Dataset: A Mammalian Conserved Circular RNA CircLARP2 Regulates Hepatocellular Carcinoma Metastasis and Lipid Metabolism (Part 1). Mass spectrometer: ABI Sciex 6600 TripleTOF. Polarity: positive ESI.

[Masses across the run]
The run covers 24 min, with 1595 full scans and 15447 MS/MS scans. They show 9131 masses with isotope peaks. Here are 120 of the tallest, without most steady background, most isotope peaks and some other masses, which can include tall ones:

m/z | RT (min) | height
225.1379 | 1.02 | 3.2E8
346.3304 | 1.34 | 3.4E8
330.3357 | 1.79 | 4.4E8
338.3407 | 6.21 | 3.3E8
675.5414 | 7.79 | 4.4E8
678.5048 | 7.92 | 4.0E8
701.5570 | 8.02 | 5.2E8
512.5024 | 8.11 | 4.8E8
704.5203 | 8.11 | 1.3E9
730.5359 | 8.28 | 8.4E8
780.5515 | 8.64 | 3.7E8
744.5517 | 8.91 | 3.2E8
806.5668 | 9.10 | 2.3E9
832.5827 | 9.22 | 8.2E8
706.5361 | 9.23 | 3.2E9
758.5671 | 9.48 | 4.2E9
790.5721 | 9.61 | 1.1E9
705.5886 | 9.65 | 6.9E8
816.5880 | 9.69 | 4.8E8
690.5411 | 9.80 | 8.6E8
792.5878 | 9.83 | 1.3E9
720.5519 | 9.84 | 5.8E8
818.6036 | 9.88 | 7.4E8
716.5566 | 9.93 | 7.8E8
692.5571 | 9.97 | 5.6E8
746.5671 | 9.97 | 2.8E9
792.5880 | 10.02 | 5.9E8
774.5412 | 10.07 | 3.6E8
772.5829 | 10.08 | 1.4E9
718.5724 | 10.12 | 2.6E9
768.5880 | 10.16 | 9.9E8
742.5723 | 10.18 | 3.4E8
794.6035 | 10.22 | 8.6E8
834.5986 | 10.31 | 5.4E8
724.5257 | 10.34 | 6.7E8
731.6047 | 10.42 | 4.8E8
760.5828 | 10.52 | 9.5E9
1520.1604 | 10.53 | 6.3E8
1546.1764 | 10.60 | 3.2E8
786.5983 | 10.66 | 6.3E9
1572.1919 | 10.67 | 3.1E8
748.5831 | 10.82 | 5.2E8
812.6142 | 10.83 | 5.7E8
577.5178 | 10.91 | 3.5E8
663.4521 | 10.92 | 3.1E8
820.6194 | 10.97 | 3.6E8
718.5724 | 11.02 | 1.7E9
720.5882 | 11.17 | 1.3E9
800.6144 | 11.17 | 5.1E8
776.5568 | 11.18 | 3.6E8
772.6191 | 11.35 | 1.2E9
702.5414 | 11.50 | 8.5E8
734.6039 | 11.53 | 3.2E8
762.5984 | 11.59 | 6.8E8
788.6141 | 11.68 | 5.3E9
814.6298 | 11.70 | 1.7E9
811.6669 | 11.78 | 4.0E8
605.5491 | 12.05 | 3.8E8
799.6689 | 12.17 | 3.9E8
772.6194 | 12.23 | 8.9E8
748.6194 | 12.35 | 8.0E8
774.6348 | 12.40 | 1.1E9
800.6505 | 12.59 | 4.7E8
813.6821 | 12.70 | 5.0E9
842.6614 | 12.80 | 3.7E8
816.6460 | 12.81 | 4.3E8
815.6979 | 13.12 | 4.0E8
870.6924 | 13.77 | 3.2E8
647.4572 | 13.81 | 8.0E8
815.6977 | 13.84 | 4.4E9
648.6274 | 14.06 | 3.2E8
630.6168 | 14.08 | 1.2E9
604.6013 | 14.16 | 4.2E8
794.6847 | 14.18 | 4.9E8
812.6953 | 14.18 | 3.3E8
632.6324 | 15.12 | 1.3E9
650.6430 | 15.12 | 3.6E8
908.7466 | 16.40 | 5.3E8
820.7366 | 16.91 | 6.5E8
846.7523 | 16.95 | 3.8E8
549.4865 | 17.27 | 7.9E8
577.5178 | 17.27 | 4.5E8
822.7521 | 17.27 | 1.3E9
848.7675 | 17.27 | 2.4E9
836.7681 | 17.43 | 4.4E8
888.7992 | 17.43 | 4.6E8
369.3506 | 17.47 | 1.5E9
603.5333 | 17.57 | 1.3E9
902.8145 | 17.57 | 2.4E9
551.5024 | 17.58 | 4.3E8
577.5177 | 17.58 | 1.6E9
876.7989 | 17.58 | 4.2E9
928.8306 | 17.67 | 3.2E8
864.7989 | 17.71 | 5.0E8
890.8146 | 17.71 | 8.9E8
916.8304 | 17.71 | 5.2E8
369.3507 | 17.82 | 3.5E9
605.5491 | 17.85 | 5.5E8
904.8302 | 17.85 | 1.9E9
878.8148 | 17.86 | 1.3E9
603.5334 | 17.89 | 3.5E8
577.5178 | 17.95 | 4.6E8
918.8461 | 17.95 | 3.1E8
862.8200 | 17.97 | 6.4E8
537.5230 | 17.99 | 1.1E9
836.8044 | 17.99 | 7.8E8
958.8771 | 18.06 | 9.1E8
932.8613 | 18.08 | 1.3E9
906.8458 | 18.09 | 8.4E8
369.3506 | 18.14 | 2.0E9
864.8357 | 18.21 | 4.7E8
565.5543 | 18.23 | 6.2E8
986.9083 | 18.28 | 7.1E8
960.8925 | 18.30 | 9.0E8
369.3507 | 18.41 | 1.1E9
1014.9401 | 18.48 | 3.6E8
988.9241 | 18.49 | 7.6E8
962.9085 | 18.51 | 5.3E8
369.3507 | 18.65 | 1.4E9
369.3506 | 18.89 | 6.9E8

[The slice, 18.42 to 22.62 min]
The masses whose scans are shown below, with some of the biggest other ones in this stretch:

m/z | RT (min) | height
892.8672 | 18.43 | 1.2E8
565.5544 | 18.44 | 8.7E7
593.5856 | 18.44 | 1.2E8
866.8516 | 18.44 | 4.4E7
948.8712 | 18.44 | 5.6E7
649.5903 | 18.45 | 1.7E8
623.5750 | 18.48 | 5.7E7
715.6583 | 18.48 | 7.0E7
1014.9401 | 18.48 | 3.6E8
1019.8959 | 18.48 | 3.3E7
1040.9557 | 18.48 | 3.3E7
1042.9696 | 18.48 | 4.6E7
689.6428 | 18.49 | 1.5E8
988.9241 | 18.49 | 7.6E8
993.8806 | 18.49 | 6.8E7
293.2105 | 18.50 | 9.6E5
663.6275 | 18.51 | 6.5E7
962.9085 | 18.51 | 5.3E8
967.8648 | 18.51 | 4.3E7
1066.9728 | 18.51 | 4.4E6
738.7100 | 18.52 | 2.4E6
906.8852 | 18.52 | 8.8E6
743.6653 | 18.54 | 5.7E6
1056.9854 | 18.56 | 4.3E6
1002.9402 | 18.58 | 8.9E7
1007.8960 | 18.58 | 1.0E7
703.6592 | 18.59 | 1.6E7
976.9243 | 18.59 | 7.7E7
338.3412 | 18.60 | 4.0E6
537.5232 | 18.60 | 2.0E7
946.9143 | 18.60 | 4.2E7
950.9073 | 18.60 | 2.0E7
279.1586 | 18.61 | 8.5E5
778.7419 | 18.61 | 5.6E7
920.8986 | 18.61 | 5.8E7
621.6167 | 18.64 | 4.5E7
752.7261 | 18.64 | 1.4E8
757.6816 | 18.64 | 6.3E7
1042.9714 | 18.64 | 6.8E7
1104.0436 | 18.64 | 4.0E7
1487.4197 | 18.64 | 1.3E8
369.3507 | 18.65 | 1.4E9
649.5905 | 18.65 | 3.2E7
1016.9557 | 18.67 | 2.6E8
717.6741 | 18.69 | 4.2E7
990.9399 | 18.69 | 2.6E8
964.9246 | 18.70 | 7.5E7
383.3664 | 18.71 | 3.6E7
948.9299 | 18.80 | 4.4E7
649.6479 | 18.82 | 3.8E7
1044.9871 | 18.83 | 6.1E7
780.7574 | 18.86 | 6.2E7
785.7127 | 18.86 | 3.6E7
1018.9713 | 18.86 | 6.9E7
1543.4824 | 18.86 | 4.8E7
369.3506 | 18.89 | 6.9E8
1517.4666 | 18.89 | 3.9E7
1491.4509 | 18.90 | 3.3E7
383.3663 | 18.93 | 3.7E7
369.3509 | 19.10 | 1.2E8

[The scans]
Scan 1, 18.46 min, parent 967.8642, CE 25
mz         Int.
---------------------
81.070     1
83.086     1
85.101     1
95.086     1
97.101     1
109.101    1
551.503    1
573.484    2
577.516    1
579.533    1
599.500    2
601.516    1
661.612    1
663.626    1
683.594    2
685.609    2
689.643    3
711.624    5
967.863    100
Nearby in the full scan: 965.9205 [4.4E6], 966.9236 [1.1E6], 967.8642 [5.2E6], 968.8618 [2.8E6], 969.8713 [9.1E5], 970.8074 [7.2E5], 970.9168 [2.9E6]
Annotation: Ion formula C61H116NaO6+; adduct and structure open. Estimated probability 0.98. Likely class: Glycerolipids.
Peak formulas, by exact mass:
  967.863: precursor
  685.609: C43H82NaO4+
  683.594: C43H80NaO4+
  663.626: C41H84NaO4+
  601.516: C37H70NaO4+
  599.500: C37H68NaO4+
  579.533: C35H72NaO4+
  577.516: C35H70NaO4+
  109.101: C8H13+
  97.101: C7H13+
  95.086: C7H11+
  85.101: C6H13+
  83.086: C6H11+
  81.070: C6H9+

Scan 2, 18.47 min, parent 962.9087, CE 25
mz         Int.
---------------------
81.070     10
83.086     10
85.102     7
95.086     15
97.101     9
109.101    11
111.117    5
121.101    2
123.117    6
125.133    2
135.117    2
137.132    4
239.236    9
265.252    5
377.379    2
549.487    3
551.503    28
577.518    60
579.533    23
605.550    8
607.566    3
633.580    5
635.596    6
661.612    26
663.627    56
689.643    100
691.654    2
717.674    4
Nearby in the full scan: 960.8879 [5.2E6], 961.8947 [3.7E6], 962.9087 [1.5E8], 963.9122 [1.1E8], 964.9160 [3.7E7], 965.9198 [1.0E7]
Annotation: triacylglycerol; TG 58:1; C61H116O6; [M+NH4]+. Only the total of carbons and double bonds is known.
Peak formulas, by exact mass:
  689.643: C45H85O4+
  663.627: C43H83O4+
  661.612: C43H81O4+
  635.596: C41H79O4+
  605.550: C39H73O4+
  579.533: C37H71O4+
  577.518: C37H69O4+
  551.503: C35H67O4+
  265.252: C18H33O+
  239.236: C16H31O+
  123.117: C9H15+
  111.117: C8H15+
  109.101: C8H13+
  97.101: C7H13+
  95.086: C7H11+
  85.102: C6H13+
  83.086: C6H11+
  81.070: C6H9+

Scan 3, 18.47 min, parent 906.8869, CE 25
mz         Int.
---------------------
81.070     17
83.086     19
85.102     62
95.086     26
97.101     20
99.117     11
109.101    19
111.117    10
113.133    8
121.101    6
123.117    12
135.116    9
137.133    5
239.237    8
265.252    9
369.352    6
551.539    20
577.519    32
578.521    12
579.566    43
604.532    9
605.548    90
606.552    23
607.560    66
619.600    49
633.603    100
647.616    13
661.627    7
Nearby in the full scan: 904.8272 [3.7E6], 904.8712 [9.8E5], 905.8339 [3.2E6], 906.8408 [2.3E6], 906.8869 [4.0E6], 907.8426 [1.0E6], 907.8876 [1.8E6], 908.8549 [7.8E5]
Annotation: By mass alone: 137.133 C10H17+, 123.117 C9H15+, 121.101 C9H13+, 113.133 C8H17+, 111.117 C8H15+, 109.101 C8H13+, 99.117 C7H15+, 97.101 C7H13+, 95.086 C7H11+, 85.102 C6H13+, 83.086 C6H11+, 81.070 C6H9+.

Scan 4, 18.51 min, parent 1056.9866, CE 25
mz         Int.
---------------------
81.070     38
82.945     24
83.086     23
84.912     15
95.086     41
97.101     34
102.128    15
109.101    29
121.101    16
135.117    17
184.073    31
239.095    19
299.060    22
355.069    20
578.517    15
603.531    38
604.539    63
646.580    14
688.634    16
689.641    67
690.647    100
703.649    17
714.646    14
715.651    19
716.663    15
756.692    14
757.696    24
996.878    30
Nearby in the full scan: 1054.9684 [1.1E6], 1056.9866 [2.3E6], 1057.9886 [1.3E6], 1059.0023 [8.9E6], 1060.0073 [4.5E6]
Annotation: By mass alone: 135.117 C10H15+, 121.101 C9H13+, 109.101 C8H13+, 102.128 C6H16N+, 97.101 C7H13+, 95.086 C7H11+, 83.086 C6H11+, 81.070 C6H9+.

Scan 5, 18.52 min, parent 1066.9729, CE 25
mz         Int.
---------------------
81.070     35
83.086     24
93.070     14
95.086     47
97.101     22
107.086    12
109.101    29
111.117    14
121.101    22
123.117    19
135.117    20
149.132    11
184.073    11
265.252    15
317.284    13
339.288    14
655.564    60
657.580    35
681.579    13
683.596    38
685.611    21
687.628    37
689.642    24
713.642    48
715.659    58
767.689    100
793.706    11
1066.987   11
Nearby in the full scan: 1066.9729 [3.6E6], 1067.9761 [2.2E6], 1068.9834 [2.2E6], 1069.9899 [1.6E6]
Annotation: Likely formula C69H124O6 ([M+NH4]+, ion C69H128NO6+). Estimated probability 0.93. Likely class: Glycerolipids.
Peak formulas, by exact mass:
  1066.987: precursor
  793.706: C53H93O4+
  767.689: C51H91O4+
  715.659: C47H87O4+
  687.628: C45H83O4+
  683.596: C45H79O4+
  657.580: C43H77O4+
  655.564: C43H75O4+
  317.284: C22H37O+
  265.252: C18H33O+
  149.132: C11H17+
  135.117: C10H15+
  123.117: C9H15+
  121.101: C9H13+
  111.117: C8H15+
  109.101: C8H13+
  107.086: C8H11+
  97.101: C7H13+
  95.086: C7H11+
  93.070: C7H9+
  83.086: C6H11+
  81.070: C6H9+

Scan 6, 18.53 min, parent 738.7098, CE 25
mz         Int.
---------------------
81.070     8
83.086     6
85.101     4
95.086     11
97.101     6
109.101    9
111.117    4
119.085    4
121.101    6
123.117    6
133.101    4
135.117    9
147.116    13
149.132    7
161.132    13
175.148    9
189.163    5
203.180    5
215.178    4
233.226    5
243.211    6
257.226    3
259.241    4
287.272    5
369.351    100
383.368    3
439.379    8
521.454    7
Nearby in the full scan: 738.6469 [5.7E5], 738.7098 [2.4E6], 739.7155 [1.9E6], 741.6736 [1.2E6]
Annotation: Fragments are those of a cholesteryl ester. Mass fits CE 23:1, C50H88O2, as [M+NH4]+.
Peak formulas, by exact mass:
  369.351: C27H45+
  243.211: C18H27+
  233.226: C17H29+
  203.180: C15H23+
  189.163: C14H21+
  175.148: C13H19+
  161.132: C12H17+
  149.132: C11H17+
  147.116: C11H15+
  135.117: C10H15+
  133.101: C10H13+
  123.117: C9H15+
  121.101: C9H13+
  111.117: C8H15+
  109.101: C8H13+
  97.101: C7H13+
  95.086: C7H11+
  85.101: C6H13+
  83.086: C6H11+
  81.070: C6H9+

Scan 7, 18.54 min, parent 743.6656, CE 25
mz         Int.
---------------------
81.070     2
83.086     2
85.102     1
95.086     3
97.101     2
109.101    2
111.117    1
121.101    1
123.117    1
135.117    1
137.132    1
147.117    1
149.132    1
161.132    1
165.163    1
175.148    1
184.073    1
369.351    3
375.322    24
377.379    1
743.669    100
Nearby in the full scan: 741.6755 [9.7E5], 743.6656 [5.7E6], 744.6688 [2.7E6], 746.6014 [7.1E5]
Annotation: Appears at about the same time as scan 6, and together they fit one molecule, C50H88O2, as [M+NH4]+ there and [M+Na]+ here. From this scan alone: Tentatively CCCCCCCCCCCC=CCCCCCCCC(=O)OC1CCC2(C)C(=CCC3C2CCC2(C)C(C(C)CCC(CC)C(C)C)CCC32)C1 or a related isomer (C50H88O2, [M+Na]+). Estimated probability 0.52. Likely class: Steroids and steroid derivatives. Another ion of the same compound would help confirm this.
Peak formulas, by exact mass:
  743.669: precursor
  375.322: C23H44NaO2+
  369.351: C27H45+
  147.117: C11H15+
  135.117: C10H15+
  123.117: C9H15+
  121.101: C9H13+
  111.117: C8H15+
  109.101: C8H13+
  97.101: C7H13+
  95.086: C7H11+
  83.086: C6H11+
  81.070: C6H9+

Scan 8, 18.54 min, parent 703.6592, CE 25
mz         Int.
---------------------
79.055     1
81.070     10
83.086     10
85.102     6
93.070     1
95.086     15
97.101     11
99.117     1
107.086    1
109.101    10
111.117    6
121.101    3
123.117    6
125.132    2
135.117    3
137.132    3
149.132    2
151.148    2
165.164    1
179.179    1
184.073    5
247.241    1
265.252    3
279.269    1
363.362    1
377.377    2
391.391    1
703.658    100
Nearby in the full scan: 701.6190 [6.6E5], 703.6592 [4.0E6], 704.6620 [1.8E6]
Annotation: Formula only (level 4): ion C46H87O4+; adduct uncertain.
Peak formulas, by exact mass:
  703.658: precursor
  377.377: C26H49O+
  363.362: C25H47O+
  279.269: C19H35O+
  265.252: C18H33O+
  247.241: C18H31+
  179.179: C13H23+
  165.164: C12H21+
  151.148: C11H19+
  149.132: C11H17+
  137.132: C10H17+
  135.117: C10H15+
  125.132: C9H17+
  123.117: C9H15+
  121.101: C9H13+
  111.117: C8H15+
  109.101: C8H13+
  107.086: C8H11+
  99.117: C7H15+
  97.101: C7H13+
  95.086: C7H11+
  93.070: C7H9+
  85.102: C6H13+
  83.086: C6H11+
  81.070: C6H9+
  79.055: C6H7+

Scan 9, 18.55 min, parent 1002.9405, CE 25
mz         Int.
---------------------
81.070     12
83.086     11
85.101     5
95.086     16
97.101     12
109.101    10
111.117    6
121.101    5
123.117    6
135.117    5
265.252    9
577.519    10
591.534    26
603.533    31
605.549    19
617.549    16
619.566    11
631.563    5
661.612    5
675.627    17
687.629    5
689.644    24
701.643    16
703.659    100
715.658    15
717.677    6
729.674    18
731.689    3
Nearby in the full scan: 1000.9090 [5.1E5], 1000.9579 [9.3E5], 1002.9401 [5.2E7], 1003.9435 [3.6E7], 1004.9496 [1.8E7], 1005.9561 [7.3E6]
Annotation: triacylglycerol; TG 61:2; C64H120O6; [M+NH4]+.
Peak formulas, by exact mass:
  729.674: C48H89O4+
  717.677: C47H89O4+
  715.658: C47H87O4+
  703.659: C46H87O4+
  701.643: C46H85O4+
  689.644: C45H85O4+
  687.629: C45H83O4+
  675.627: C44H83O4+
  661.612: C43H81O4+
  619.566: C40H75O4+
  617.549: C40H73O4+
  605.549: C39H73O4+
  603.533: C39H71O4+
  591.534: C38H71O4+
  577.519: C37H69O4+
  135.117: C10H15+
  123.117: C9H15+
  121.101: C9H13+
  111.117: C8H15+
  109.101: C8H13+
  97.101: C7H13+
  95.086: C7H11+
  85.101: C6H13+
  83.086: C6H11+
  81.070: C6H9+

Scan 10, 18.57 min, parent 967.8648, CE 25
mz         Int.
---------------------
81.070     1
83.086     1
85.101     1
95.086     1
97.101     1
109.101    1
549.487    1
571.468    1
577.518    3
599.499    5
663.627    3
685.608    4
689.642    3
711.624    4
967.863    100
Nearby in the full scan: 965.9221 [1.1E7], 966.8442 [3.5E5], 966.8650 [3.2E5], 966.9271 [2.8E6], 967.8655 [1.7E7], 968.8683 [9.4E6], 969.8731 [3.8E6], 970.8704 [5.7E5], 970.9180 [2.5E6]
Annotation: Elutes with scan 2, and together they fit one molecule, C61H116O6, as [M+NH4]+ there and [M+Na]+ here. That would make the ion C61H116NaO6+.
Peak formulas, by exact mass:
  967.863: precursor
  689.642: C43H86NaO4+
  663.627: C41H84NaO4+
  571.468: C35H64NaO4+
  109.101: C8H13+
  97.101: C7H13+
  95.086: C7H11+
  85.101: C6H13+
  83.086: C6H11+
  81.070: C6H9+

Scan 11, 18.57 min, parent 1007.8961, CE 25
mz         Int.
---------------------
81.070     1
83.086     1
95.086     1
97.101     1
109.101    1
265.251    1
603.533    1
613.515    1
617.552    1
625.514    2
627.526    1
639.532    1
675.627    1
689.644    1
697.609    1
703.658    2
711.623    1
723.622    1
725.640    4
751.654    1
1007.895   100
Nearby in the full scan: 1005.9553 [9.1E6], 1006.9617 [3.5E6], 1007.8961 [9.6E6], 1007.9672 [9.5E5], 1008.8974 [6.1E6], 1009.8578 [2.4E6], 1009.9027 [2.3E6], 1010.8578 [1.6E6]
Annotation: Comes out with scan 9, and the two masses fit one molecule, C64H120O6, as [M+NH4]+ there and [M+Na]+ here. That would make the ion C64H120NaO6+.
Peak formulas, by exact mass:
  1007.895: precursor
  725.640: C46H86NaO4+
  697.609: C44H82NaO4+
  675.627: C42H84NaO4+
  639.532: C40H72NaO4+
  617.552: C40H73O4+
  265.251: C16H34NaO+
  109.101: C8H13+
  97.101: C7H13+
  95.086: C7H11+
  83.086: C6H11+
  81.070: C6H9+

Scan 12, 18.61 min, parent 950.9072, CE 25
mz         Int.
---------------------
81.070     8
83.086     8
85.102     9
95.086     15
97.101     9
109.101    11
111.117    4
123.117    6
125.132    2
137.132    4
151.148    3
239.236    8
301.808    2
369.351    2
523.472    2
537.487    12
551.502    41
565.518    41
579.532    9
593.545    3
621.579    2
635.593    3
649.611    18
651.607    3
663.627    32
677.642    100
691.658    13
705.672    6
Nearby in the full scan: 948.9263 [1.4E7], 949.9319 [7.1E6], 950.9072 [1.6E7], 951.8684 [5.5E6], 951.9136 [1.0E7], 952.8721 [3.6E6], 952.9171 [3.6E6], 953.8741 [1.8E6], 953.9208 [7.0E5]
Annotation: [M+NH4]+ of TG 57:0, C60H116O6 (rule-based lipid annotation). Only the total of carbons and double bonds is known.
Peak formulas, by exact mass:
  677.642: C44H85O4+
  663.627: C43H83O4+
  649.611: C42H81O4+
  565.518: C36H69O4+
  551.502: C35H67O4+
  537.487: C34H65O4+
  239.236: C16H31O+
  137.132: C10H17+
  123.117: C9H15+
  111.117: C8H15+
  109.101: C8H13+
  97.101: C7H13+
  95.086: C7H11+
  85.102: C6H13+
  83.086: C6H11+
  81.070: C6H9+

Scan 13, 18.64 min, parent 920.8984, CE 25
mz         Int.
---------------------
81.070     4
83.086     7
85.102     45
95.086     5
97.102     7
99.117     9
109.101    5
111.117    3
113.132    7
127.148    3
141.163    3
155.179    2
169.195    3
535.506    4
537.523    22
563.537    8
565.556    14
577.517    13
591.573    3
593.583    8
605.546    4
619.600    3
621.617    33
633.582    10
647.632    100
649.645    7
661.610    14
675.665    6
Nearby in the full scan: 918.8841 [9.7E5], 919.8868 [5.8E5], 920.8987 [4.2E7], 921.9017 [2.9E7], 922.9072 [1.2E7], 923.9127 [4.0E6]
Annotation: Likely formula C59H114O5 ([M+NH4]+, ion C59H118NO5+). Estimated probability 0.92. Likely class: Glycerolipids.
Peak formulas, by exact mass:
  675.665: C45H87O3+
  647.632: C43H83O3+
  621.617: C41H81O3+
  565.556: C37H73O3+
  537.523: C35H69O3+
  113.132: C8H17+
  109.101: C8H13+
  99.117: C7H15+
  97.102: C7H13+
  95.086: C7H11+
  85.102: C6H13+
  83.086: C6H11+
  81.070: C6H9+

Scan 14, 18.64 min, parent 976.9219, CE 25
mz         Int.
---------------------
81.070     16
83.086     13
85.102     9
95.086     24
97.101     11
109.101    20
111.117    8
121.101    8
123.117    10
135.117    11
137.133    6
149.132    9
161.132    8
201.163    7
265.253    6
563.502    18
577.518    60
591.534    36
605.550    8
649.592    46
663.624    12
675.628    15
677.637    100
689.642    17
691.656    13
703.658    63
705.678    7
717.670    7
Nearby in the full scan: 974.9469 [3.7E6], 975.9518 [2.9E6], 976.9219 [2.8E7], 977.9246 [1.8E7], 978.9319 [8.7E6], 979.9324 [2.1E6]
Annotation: [M+NH4]+ of TG 59:1, C62H118O6 (rule-based lipid annotation).
Peak formulas, by exact mass:
  705.678: C46H89O4+
  703.658: C46H87O4+
  675.628: C44H83O4+
  605.550: C39H73O4+
  591.534: C38H71O4+
  577.518: C37H69O4+
  265.253: C18H33O+
  201.163: C15H21+
  161.132: C12H17+
  149.132: C11H17+
  137.133: C10H17+
  135.117: C10H15+
  123.117: C9H15+
  121.101: C9H13+
  111.117: C8H15+
  109.101: C8H13+
  97.101: C7H13+
  95.086: C7H11+
  85.102: C6H13+
  83.086: C6H11+
  81.070: C6H9+

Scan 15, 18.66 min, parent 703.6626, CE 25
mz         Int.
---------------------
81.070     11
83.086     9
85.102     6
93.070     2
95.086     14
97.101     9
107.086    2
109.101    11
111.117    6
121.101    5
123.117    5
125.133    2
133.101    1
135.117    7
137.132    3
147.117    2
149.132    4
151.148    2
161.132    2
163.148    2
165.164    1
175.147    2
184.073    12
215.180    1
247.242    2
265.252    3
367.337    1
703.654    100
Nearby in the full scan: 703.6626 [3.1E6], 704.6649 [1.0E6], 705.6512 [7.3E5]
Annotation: Appears at about the same time as scan 9, whose fragments include this mass, so it may be a piece formed before the scan. Going by this scan only: By mass alone: 165.164 C12H21+, 163.148 C12H19+, 161.132 C12H17+, 151.148 C11H19+, 149.132 C11H17+, 147.117 C11H15+, 137.132 C10H17+, 135.117 C10H15+, 133.101 C10H13+, 125.133 C9H17+, 123.117 C9H15+, 121.101 C9H13+, 111.117 C8H15+, 109.101 C8H13+, 107.086 C8H11+, 97.101 C7H13+, 95.086 C7H11+, 93.070 C7H9+, 85.102 C6H13+, 83.086 C6H11+, 81.070 C6H9+.

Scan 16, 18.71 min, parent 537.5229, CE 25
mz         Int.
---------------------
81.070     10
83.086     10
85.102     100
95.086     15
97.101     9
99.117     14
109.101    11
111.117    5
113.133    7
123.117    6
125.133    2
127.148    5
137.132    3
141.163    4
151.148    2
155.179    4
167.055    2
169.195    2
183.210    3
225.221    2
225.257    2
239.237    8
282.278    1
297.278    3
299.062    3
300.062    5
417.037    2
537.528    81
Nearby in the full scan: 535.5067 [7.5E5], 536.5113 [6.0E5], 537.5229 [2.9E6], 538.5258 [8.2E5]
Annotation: Comes out with scan 13, which has this ion among its fragments, so it may be a piece formed before the scan. From this scan alone: Candidate ion formulas, none certain: C35H69O3+ 0.89. The first would be C35H68O3 as [M+H]+. Assuming C35H69O3+: fragment formulas: 239.237 C16H31O+, 141.163 C10H21+, 127.148 C9H19+, 123.117 C9H15+, 113.133 C8H17+, 111.117 C8H15+, 109.101 C8H13+, 99.117 C7H15+, 97.101 C7H13+, 95.086 C7H11+, 85.102 C6H13+, 83.086 C6H11+, 81.070 C6H9+.

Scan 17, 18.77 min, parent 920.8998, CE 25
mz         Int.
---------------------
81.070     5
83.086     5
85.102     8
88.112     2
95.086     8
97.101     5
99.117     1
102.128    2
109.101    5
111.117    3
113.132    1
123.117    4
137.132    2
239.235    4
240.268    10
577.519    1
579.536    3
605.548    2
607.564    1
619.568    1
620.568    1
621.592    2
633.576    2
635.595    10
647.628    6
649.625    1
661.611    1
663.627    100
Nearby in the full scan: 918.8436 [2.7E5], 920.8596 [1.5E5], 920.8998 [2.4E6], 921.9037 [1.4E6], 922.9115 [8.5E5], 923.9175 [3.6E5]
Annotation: Likely formula C59H114O5 ([M+NH4]+, ion C59H118NO5+). A better scan would help confirm this. Estimated probability 0.86.
Peak formulas, by exact mass:
  663.627: C43H83O4+
  240.268: C16H34N+
  109.101: C8H13+
  97.101: C7H13+
  95.086: C7H11+
  85.102: C6H13+
  83.086: C6H11+
  81.070: C6H9+

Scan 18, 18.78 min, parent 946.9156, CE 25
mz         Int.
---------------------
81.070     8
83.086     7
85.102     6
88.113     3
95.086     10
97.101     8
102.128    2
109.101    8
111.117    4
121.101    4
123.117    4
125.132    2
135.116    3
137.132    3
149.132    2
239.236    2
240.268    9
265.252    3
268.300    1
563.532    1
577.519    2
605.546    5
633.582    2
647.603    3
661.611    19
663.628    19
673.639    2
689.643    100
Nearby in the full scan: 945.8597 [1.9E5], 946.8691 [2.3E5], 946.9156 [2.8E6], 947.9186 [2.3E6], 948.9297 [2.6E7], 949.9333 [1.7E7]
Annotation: By mass alone: 109.101 C8H13+, 97.101 C7H13+, 95.086 C7H11+, 85.102 C6H13+, 83.086 C6H11+, 81.070 C6H9+.

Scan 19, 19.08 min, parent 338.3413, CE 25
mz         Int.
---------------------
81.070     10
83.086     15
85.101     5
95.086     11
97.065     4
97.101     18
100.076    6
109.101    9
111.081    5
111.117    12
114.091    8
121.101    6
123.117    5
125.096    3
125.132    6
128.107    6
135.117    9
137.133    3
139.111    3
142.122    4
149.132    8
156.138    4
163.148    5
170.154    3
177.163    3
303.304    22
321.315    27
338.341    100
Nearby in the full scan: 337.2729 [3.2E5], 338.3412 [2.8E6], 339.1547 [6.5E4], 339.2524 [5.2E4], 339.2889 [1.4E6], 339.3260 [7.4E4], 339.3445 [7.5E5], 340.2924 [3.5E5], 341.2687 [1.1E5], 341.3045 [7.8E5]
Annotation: Likely formula C22H43NO ([M+H]+, ion C22H44NO+). Estimated probability 0.99. Likely class: Fatty Acyls.
Peak formulas, by exact mass:
  338.341: precursor
  321.315: C22H41O+ loss of NH3
  177.163: C13H21+
  170.154: C10H20NO+
  163.148: C12H19+
  156.138: C9H18NO+
  149.132: C11H17+
  142.122: C8H16NO+
  139.111: C9H15O+
  137.133: C10H17+
  135.117: C10H15+
  128.107: C7H14NO+
  125.132: C9H17+
  125.096: C8H13O+
  123.117: C9H15+
  121.101: C9H13+
  114.091: C6H12NO+
  111.117: C8H15+
  111.081: C7H11O+
  109.101: C8H13+
  100.076: C5H10NO+
  97.101: C7H13+
  97.065: C6H9O+
  95.086: C7H11+
  85.101: C6H13+
  83.086: C6H11+
  81.070: C6H9+

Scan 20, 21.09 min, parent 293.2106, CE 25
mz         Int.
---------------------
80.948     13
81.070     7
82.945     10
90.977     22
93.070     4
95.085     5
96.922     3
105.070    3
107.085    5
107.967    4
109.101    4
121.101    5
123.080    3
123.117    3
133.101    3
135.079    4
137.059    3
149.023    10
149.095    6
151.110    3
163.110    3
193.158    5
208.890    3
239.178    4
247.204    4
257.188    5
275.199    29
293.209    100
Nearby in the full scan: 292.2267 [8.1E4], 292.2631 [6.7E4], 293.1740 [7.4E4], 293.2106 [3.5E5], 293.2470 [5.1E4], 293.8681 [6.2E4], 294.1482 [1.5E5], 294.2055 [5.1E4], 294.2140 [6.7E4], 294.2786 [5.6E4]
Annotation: By mass alone: 123.117 C9H15+, 123.080 C8H11O+, 121.101 C9H13+, 109.101 C8H13+, 107.085 C8H11+, 105.070 C8H9+, 95.085 C7H11+, 93.070 C7H9+, 81.070 C6H9+.

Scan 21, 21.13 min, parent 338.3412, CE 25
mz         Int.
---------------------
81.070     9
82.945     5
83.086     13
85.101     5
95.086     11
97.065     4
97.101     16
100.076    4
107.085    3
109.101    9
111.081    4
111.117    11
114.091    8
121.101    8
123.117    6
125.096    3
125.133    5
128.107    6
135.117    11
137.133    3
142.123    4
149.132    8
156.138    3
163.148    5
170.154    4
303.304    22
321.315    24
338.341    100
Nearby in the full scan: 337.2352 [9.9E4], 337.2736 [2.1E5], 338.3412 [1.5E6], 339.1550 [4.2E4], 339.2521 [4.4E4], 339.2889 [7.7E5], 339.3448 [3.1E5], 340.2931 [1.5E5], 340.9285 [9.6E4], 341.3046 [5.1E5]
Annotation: Likely formula C22H43NO ([M+H]+, ion C22H44NO+). Estimated probability 0.98. Likely class: Fatty Acyls.
Peak formulas, by exact mass:
  338.341: precursor
  321.315: C22H41O+ loss of NH3
  303.304: C22H39+ loss of H2O + NH3
  170.154: C10H20NO+
  163.148: C12H19+
  156.138: C9H18NO+
  149.132: C11H17+
  142.123: C8H16NO+
  137.133: C10H17+
  135.117: C10H15+
  128.107: C7H14NO+
  125.133: C9H17+
  125.096: C8H13O+
  123.117: C9H15+
  121.101: C9H13+
  114.091: C6H12NO+
  111.117: C8H15+
  111.081: C7H11O+
  109.101: C8H13+
  107.085: C8H11+
  100.076: C5H10NO+
  97.101: C7H13+
  97.065: C6H9O+
  95.086: C7H11+
  85.101: C6H13+
  83.086: C6H11+
  81.070: C6H9+

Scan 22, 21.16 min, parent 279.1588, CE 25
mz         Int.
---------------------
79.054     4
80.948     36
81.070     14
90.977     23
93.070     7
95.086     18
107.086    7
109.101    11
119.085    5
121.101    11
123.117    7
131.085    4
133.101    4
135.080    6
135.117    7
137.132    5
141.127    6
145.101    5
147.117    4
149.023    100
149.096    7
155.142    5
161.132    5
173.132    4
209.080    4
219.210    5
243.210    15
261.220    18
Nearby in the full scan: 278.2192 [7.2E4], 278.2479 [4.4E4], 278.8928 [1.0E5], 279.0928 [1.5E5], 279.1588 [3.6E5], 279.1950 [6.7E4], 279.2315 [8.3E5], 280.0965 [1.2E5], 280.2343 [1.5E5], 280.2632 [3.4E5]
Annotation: Ion formula C16H23O4+; adduct and structure open. Estimated probability 0.98. Likely class: Benzene and substituted derivatives.
Possible structures for C16H22O4 [M+H]+ (probability):
  Dibutyl phthalate, CCCCOC(=O)c1ccccc1C(=O)OCCCC 0.07
  Diisobutyl phthalate, CC(C)COC(=O)c1ccccc1C(=O)OCC(C)C 0.04
  other 0.89
Peak formulas, by exact mass:
  173.132: C13H17+
  161.132: C12H17+
  155.142: C10H19O+
  149.096: C10H13O+
  149.023: C8H5O3+
  147.117: C11H15+
  145.101: C11H13+
  141.127: C9H17O+
  137.132: C10H17+
  135.117: C10H15+
  135.080: C9H11O+
  131.085: C10H11+
  123.117: C9H15+
  121.101: C9H13+
  119.085: C9H11+
  109.101: C8H13+
  107.086: C8H11+
  95.086: C7H11+
  93.070: C7H9+
  81.070: C6H9+

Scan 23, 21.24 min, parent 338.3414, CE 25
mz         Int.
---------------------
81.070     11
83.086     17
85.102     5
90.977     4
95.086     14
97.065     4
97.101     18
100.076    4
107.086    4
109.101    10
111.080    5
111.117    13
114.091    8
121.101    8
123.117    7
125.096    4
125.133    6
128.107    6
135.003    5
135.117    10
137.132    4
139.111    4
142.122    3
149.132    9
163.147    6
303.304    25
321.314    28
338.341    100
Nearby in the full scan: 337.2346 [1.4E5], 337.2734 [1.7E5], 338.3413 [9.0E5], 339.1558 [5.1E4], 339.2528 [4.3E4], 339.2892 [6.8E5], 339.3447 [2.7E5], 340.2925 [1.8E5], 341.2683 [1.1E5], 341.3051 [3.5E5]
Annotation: Likely formula C22H43NO ([M+H]+, ion C22H44NO+). Estimated probability 0.98. Likely class: Fatty Acyls.
Peak formulas, by exact mass:
  338.341: precursor
  321.314: C22H41O+ loss of NH3
  303.304: C22H39+ loss of H2O + NH3
  149.132: C11H17+
  142.122: C8H16NO+
  139.111: C9H15O+
  137.132: C10H17+
  135.117: C10H15+
  128.107: C7H14NO+
  125.133: C9H17+
  125.096: C8H13O+
  123.117: C9H15+
  121.101: C9H13+
  114.091: C6H12NO+
  111.117: C8H15+
  111.080: C7H11O+
  109.101: C8H13+
  107.086: C8H11+
  100.076: C5H10NO+
  97.101: C7H13+
  97.065: C6H9O+
  95.086: C7H11+
  85.102: C6H13+
  83.086: C6H11+
  81.070: C6H9+

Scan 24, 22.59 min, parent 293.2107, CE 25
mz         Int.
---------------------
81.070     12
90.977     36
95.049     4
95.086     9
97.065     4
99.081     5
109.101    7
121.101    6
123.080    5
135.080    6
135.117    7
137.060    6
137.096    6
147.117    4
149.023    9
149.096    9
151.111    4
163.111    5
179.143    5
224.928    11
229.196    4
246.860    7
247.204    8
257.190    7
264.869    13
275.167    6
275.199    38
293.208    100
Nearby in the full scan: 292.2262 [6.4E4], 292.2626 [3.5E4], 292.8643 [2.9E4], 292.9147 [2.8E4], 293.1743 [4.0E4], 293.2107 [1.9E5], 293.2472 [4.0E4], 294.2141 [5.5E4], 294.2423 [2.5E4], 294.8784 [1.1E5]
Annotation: Mass differences fit 2 H2O to 257.190, CH2O2 + H2O to 229.196. By mass alone: 163.111 C11H15O+, 149.096 C10H13O+, 147.117 C11H15+, 137.060 C8H9O2+, 135.117 C10H15+, 135.080 C9H11O+, 123.080 C8H11O+, 121.101 C9H13+, 109.101 C8H13+, 99.081 C6H11O+, 97.065 C6H9O+, 95.086 C7H11+, 95.049 C6H7O+, 81.070 C6H9+.

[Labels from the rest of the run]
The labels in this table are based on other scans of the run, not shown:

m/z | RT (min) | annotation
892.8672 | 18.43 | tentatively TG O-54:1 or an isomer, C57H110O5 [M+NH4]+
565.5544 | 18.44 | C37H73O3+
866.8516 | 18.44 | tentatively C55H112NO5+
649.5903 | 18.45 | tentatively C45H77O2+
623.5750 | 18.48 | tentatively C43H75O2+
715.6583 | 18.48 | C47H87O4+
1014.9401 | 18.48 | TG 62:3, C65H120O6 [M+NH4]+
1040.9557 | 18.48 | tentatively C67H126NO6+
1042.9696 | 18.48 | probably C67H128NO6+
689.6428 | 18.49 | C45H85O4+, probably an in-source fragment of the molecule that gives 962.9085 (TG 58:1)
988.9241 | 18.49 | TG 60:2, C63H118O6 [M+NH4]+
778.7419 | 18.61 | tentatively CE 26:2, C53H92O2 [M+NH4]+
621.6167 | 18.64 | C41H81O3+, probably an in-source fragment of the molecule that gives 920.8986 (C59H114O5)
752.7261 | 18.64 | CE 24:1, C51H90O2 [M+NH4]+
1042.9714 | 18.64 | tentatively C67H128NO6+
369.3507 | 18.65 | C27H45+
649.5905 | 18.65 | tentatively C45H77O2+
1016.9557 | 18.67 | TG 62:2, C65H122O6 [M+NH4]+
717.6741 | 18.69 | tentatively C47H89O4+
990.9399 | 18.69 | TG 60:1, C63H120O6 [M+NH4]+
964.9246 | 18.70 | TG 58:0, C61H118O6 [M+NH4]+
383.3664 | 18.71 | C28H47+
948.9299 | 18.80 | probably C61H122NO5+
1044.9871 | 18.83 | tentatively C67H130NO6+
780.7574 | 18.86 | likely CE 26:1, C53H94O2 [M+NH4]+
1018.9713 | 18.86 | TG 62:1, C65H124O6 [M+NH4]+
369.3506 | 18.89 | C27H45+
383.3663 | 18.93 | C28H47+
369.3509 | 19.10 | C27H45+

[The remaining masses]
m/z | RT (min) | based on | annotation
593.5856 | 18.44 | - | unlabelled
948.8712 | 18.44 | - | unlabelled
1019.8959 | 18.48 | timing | probably [M+Na]+ of the molecule that gives 1014.9401 (TG 62:3)
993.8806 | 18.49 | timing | probably [M+Na]+ of the molecule that gives 988.9241 (TG 60:2)
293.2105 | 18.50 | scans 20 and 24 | unlabelled
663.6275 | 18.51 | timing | probably an in-source fragment of the molecule that gives 962.9085 (TG 58:1)
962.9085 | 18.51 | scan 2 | TG 58:1, C61H116O6 [M+NH4]+
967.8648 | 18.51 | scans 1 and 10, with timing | probably [M+Na]+ of the molecule that gives 962.9085 (TG 58:1)
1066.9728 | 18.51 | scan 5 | probably C69H124O6 [M+NH4]+
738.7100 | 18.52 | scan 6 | CE 23:1, C50H88O2 [M+NH4]+
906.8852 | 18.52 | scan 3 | unlabelled
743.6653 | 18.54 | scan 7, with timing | tentatively CCCCCCCCCCCC=CCCCCCCCC(=O)OC1CCC2(C)C(=CCC3C2CCC2(C)C(C(C)CCC(CC)C(C)C)CCC32)C1 or an isomer, C50H88O2 [M+Na]+, though it may just be [M+Na]+ of the molecule that gives 738.7100 (CE 23:1)
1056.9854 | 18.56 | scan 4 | unlabelled
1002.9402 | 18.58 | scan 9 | TG 61:2, C64H120O6 [M+NH4]+
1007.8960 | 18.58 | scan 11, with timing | probably [M+Na]+ of the molecule that gives 1002.9402 (TG 61:2)
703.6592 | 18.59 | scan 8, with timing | C46H87O4+, probably an in-source fragment of the molecule that gives 1002.9402 (TG 61:2)
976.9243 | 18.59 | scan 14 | TG 59:1, C62H118O6 [M+NH4]+
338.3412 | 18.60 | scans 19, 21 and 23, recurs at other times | probably C22H43NO [M+H]+ (perhaps background, or a peak's tail)
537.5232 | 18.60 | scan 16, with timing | probably an in-source fragment of the molecule that gives 920.8986 (C59H114O5)
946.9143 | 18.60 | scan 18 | unlabelled
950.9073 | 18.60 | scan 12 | TG 57:0, C60H116O6 [M+NH4]+
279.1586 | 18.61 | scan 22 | C16H23O4+
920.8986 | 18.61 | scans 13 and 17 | probably C59H114O5 [M+NH4]+
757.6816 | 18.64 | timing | probably [M+Na]+ of the molecule that gives 752.7261 (CE 24:1)
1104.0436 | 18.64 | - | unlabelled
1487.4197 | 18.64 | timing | probably [2M+NH4]+ of the molecule that gives 752.7261 (CE 24:1)
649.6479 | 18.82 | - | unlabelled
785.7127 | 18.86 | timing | probably [M+Na]+ of the molecule that gives 780.7574 (likely CE 26:1)
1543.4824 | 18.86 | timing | probably [2M+NH4]+ of the molecule that gives 780.7574 (likely CE 26:1)
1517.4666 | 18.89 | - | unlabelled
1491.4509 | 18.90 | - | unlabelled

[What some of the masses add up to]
- At 18.48 min, 2 masses probably come from one molecule, TG 62:3 (C65H120O6): 1014.9401 [M+NH4]+ and 1019.8959 [M+Na]+.
- At 18.49 min, 2 masses probably come from one molecule, TG 60:2 (C63H118O6): 988.9241 [M+NH4]+ and 993.8806 [M+Na]+.
- At 18.51 min, 4 masses probably come from one molecule, TG 58:1 (C61H116O6): 962.9085 [M+NH4]+, 967.8648 [M+Na]+, 663.6275 fragment and 689.6428 fragment.
- At 18.58 min, 3 masses probably come from one molecule, TG 61:2 (C64H120O6): 1002.9402 [M+NH4]+, 1007.8960 [M+Na]+ and 703.6592 fragment.
- At 18.61 min, 3 masses probably come from one molecule, C59H114O5: 920.8986 [M+NH4]+, 537.5232 fragment and 621.6167 fragment.
- At 18.64 min, 3 masses probably come from one molecule, CE 24:1 (C51H90O2): 752.7261 [M+NH4]+, 757.6816 [M+Na]+ and 1487.4197 [2M+NH4]+.
- At 18.86 min, 3 masses probably come from one molecule, likely CE 26:1 (C53H94O2): 780.7574 [M+NH4]+, 785.7127 [M+Na]+ and 1543.4824 [2M+NH4]+.